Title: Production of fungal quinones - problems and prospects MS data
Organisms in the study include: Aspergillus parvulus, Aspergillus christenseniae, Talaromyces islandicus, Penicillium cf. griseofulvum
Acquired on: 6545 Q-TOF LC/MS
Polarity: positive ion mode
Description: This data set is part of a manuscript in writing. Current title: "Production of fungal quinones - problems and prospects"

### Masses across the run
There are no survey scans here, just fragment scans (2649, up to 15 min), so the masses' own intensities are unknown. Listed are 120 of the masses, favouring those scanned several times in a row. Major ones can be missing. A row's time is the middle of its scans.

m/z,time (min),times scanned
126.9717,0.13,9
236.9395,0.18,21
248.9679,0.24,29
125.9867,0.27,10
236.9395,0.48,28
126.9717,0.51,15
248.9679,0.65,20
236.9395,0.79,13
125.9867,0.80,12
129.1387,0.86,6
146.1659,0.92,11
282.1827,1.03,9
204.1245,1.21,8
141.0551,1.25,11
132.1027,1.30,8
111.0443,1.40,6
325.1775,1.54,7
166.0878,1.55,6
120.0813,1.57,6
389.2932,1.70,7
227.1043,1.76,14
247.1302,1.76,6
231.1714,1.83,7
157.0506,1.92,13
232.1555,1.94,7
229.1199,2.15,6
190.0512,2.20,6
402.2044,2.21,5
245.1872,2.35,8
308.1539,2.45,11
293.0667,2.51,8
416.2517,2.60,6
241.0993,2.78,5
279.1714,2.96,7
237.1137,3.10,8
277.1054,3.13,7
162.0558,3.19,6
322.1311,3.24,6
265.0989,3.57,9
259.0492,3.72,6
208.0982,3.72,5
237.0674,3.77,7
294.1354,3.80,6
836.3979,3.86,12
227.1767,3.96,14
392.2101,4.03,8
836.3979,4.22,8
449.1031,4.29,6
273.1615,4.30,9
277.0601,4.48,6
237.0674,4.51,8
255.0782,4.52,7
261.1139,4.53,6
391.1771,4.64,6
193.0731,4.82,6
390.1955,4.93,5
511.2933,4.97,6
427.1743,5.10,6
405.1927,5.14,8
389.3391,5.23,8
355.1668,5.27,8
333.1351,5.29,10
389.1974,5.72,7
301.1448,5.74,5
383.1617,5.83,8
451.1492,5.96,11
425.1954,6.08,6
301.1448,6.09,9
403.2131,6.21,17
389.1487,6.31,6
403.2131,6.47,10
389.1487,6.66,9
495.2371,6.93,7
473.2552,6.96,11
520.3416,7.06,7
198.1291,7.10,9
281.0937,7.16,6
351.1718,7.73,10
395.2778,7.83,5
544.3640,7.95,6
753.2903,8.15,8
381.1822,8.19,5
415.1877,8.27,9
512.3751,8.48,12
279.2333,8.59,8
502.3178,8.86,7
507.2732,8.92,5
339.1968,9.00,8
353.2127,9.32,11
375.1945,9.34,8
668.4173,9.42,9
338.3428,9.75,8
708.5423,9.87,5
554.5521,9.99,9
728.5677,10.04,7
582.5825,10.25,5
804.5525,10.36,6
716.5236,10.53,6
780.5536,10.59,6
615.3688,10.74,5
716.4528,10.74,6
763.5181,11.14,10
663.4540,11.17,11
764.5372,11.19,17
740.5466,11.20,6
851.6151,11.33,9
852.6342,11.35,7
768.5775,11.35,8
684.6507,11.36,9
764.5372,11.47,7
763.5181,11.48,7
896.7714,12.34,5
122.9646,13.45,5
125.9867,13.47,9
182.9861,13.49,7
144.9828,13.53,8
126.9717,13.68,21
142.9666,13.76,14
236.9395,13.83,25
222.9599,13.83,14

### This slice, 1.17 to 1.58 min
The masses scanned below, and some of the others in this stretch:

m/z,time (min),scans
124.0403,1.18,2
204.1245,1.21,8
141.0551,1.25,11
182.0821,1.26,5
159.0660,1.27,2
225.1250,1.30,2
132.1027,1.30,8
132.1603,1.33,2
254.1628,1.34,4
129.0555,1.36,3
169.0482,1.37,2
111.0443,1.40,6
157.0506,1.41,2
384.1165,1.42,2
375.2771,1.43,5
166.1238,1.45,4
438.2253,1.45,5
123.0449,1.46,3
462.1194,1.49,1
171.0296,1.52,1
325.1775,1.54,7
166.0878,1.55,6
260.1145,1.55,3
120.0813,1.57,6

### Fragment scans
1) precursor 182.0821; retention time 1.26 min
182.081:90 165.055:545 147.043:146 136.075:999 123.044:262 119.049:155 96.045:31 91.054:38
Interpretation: Neutral formula C9H11NO3 ([M+H]+); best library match Tyrosine, SMILES C(c1ccc(O)cc1)C(N)C(=O)O. No standard was run, so an isomer is possible. (Organic acids and derivatives > Carboxylic acids and derivatives)

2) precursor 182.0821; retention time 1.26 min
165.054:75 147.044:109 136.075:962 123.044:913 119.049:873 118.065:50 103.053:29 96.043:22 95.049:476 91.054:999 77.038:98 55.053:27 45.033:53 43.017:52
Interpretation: [M+H]+, C9H11NO3, NC(Cc1ccc(O)cc1)C(=O)O, Tyrosine [level 2] Stereochemistry is not determined.

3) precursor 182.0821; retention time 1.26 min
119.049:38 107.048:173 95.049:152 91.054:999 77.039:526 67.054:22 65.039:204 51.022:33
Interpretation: Composition C9H12NO3+; not identified further. Estimated probability 1.00.

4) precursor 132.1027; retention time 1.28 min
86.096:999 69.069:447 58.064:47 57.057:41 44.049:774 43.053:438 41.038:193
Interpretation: Composition C6H14NO2+; not identified further. Estimated probability 1.00. Likely class: Carboxylic acids and derivatives.

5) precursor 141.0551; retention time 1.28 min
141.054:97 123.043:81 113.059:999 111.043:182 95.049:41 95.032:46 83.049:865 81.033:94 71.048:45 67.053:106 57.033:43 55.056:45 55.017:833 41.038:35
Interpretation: Composition C7H9O3+; not identified further. Estimated probability 0.99.

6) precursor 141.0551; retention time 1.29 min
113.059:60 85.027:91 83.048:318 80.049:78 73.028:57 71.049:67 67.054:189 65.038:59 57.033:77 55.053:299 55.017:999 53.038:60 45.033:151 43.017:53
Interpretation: Composition C7H9O3+; not identified further. Estimated probability 1.00.

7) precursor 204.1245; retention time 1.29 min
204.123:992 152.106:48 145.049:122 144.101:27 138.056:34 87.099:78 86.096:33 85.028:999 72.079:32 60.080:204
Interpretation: Composition C9H18NO4+; not identified further. Estimated probability 1.00.

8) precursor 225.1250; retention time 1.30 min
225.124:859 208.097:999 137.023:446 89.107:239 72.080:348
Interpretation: C11H17N2O3+; most likely C11H16N2O3 as [M+H]+. No structure assigned. Estimated probability 0.98. Likely class: Benzene and substituted derivatives.
Structure candidates for C11H16N2O3 [M+H]+, most likely first:
N-(4-aminobutyl)-2,5-dihydroxybenzamide, NCCCCNC(=O)c1cc(O)ccc1O, p=0.25
N-(4-aminobutyl)-2,4-dihydroxybenzamide, NCCCCNC(=O)c1ccc(O)cc1O (in silico), p=0.05
Aminochelin, NCCCCNC(=O)c1cccc(O)c1O, p=0.04
not listed, p=0.66

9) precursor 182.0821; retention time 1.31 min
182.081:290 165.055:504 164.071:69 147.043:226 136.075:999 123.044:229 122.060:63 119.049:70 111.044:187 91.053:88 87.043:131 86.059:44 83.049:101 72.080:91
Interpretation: C9H11NO3, [M+H]+: Tyrosine or an isomer (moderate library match). NC(Cc1ccc(O)cc1)C(=O)O

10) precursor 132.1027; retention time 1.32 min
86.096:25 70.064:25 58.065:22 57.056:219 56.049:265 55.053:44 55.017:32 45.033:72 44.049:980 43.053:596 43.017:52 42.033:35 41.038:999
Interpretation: Composition C6H14NO2+; not identified further. Estimated probability 1.00. Likely class: Carboxylic acids and derivatives.

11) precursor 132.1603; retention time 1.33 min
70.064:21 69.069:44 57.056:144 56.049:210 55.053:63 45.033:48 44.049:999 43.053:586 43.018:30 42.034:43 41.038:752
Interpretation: No confident formula. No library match.

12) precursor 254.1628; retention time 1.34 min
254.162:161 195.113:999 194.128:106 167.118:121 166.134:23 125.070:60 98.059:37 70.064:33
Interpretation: [M+H]+ of C11H19N5O2; a weak lead is Verpacamide A, NC(N)=NCCCC1NC(=O)C2CCCN2C1=O or something close to it. Estimated probability 0.60. Likely class: Carboxylic acids and derivatives.

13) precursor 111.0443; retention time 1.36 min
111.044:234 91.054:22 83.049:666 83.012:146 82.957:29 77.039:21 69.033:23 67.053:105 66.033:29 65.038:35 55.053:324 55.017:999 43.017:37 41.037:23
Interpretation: Tentative composition C6H7O2+. Estimated probability 0.89.

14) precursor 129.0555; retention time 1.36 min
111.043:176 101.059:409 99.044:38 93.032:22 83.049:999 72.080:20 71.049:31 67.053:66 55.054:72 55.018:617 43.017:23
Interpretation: C6H9O3+; most likely C6H8O3 as [M+H]+. No structure assigned. Estimated probability 0.94.
Structure candidates for C6H8O3 [M+H]+, most likely first:
oxepane-2,5-dione, O=C1CCOC(=O)CC1, p=0.18
Furaneol, CC1=C(O)C(=O)C(C)O1, p=0.05
2,3-dihydroxycyclohex-2-en-1-one, O=C1CCCC(O)=C1O, p=0.03
2-methyloxane-3,4-dione, CC1OCCC(=O)C1=O, p=0.03
not listed, p=0.71

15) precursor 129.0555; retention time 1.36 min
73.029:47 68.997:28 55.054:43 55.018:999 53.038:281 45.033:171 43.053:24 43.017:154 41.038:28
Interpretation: C6H9O3+; most likely C6H8O3 as [M+H]+. No structure assigned. Estimated probability 0.77.

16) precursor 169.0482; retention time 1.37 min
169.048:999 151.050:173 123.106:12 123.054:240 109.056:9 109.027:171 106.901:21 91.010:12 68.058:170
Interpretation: Losses from the precursor: C2H4O2 to 109.027. Tentative composition C6H10NaO4+. A better scan would help confirm this.

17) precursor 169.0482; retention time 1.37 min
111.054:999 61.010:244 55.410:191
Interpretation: Tentative composition C6H10NaO4+. A better scan would help confirm this. Much of the strong signal is not assigned to this ion.

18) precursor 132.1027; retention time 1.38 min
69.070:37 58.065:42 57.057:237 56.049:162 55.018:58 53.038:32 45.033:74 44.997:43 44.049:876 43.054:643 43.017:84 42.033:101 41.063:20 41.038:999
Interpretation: Composition C6H14NO2+; not identified further. Estimated probability 1.00. Likely class: Carboxylic acids and derivatives.

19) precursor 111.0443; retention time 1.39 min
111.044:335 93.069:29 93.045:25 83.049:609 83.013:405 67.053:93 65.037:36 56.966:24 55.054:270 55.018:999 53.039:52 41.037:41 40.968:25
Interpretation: Comes out with scan 14, and the two masses fit one molecule, C6H8O3, as [M+H]+ there and [M+H-H2O]+ here. That would make the ion C6H7O2+.

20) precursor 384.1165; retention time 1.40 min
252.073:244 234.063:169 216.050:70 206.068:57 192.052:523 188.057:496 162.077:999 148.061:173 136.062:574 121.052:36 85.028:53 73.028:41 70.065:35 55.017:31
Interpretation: S-N6-succinyladenosine, C14H17N5O8, [M+H]+, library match (level 2). SMILES O=C(O)CC(Nc1ncnc2c1ncn2C1OC(CO)C(O)C1O)C(=O)O. Compound class: Purine nucleosides.

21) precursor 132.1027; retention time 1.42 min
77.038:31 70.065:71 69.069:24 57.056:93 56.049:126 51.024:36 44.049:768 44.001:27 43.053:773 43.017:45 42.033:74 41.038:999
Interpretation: C6H14NO2+; most likely C6H13NO2 as [M+H]+. No structure assigned. Estimated probability 0.99. Likely class: Carboxylic acids and derivatives.
Structure candidates for C6H13NO2 [M+H]+, most likely first:
Leucine, CC(C)CC(N)C(=O)O, p=0.40
Isoleucine, CCC(C)C(N)C(=O)O, p=0.20
not listed, p=0.40

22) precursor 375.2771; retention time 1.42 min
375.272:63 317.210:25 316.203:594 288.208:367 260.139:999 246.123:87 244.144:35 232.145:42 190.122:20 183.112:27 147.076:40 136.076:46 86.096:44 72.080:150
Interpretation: Losses from the precursor: C3H9N to 316.203. Tentative composition C21H35N4O2+. Estimated probability 0.72.

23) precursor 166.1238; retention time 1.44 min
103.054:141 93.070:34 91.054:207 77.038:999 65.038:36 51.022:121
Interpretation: Composition C10H16NO+; not identified further. Estimated probability 1.00.

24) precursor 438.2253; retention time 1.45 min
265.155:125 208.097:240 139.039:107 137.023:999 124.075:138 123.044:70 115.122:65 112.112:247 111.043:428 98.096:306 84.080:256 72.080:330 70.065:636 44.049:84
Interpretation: By mass alone: 112.112 C7H14N+, 98.096 C6H12N+, 84.080 C5H10N+, 72.080 C4H10N+, 70.065 C4H8N+. Possible markers: 84.080 (lysine or pipecolate immonium), 70.065 (proline immonium). Ranked ion formulas (unconfirmed): C21H32N3O7+, score 0.16. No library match.

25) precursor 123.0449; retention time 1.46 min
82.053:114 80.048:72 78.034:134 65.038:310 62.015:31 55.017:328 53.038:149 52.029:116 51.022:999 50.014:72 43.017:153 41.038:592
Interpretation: Composition C7H7O2+; not identified further. May be an in-source fragment. Estimated probability 1.00.

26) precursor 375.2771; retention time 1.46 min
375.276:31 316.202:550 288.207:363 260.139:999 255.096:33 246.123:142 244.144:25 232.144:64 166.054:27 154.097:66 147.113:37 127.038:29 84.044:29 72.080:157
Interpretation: Losses from the precursor: C3H9N to 316.202. Tentative composition C21H35N4O2+. Estimated probability 0.72.

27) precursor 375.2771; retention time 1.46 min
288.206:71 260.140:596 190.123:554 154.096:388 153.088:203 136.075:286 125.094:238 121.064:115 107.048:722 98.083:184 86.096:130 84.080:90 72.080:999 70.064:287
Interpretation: Tentative composition C21H35N4O2+. A better scan would help confirm this. Estimated probability 0.71.

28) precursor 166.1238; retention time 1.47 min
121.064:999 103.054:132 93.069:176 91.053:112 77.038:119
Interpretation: Composition C10H16NO+; not identified further. Estimated probability 1.00.

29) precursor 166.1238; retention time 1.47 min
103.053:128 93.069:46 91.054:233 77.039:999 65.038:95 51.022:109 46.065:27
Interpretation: Composition C10H16NO+; not identified further. Estimated probability 1.00. Likely class: Benzene and substituted derivatives.

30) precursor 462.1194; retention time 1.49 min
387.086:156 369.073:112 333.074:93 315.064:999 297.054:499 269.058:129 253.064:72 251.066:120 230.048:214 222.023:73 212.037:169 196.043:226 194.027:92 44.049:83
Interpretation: Losses from the precursor: C2H5NO2 to 387.086. By mass alone: 44.049 C2H6N+. Ranked ion formulas (unconfirmed): C17H24N3O10S+, score 0.61. The first would be C17H23N3O10S as [M+H]+. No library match.

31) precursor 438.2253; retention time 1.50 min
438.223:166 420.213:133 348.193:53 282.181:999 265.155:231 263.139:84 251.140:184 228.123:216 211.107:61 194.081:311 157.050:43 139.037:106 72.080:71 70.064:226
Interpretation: Losses from the precursor: H2O to 420.213. By mass alone: 72.080 C4H10N+, 70.064 C4H8N+. Possible markers: 70.064 (proline immonium). Ranked ion formulas (unconfirmed): C21H32N3O7+, score 0.40. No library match.

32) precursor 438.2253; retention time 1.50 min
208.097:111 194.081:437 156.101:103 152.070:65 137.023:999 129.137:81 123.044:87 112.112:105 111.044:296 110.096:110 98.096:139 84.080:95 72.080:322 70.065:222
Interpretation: By mass alone: 112.112 C7H14N+, 110.096 C7H12N+, 98.096 C6H12N+, 72.080 C4H10N+, 70.065 C4H8N+. Possible markers: 70.065 (proline immonium). Ranked ion formulas (unconfirmed): C21H32N3O7+, score 0.16. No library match.

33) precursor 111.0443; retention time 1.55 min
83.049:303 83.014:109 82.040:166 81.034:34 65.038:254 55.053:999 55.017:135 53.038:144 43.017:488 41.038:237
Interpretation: Appears at about the same time as scan 14, and the two masses fit one molecule, C6H8O3, as [M+H]+ there and [M+H-H2O]+ here. The ion is then C6H7O2+.

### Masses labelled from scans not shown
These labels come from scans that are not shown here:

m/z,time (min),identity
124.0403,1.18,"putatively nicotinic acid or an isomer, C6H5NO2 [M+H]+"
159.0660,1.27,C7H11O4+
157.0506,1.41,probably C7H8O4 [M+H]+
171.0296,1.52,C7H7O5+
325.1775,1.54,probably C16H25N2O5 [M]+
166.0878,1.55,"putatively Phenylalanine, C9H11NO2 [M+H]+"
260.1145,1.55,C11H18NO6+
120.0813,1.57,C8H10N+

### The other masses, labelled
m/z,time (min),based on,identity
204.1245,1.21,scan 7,C9H18NO4+
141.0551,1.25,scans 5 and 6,C7H9O3+
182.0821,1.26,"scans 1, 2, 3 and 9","putatively Tyrosine, C9H11NO3 [M+H]+"
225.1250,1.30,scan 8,probably C11H16N2O3 [M+H]+
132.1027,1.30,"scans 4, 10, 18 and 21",probably C6H13NO2 [M+H]+
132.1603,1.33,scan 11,unlabelled
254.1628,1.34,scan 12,"tentatively Verpacamide A or an isomer, C11H19N5O2 [M+H]+"
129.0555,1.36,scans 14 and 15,probably C6H8O3 [M+H]+
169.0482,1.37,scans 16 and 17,tentatively C6H10NaO4+
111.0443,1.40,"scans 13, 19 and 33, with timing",probably [M+H-H2O]+ of the molecule that gives 129.0555 (C6H8O3)
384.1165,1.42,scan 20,"putatively S-N6-succinyladenosine, C14H17N5O8 [M+H]+"
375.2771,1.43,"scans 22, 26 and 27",tentatively C21H35N4O2+
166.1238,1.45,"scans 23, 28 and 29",C10H16NO+
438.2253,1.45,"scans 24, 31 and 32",unlabelled
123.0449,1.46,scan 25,C7H7O2+
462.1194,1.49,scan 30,unlabelled

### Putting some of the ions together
- At 1.36 min, 2 masses probably come from one molecule, C6H8O3: 129.0555 [M+H]+ and 111.0443 [M+H-H2O]+.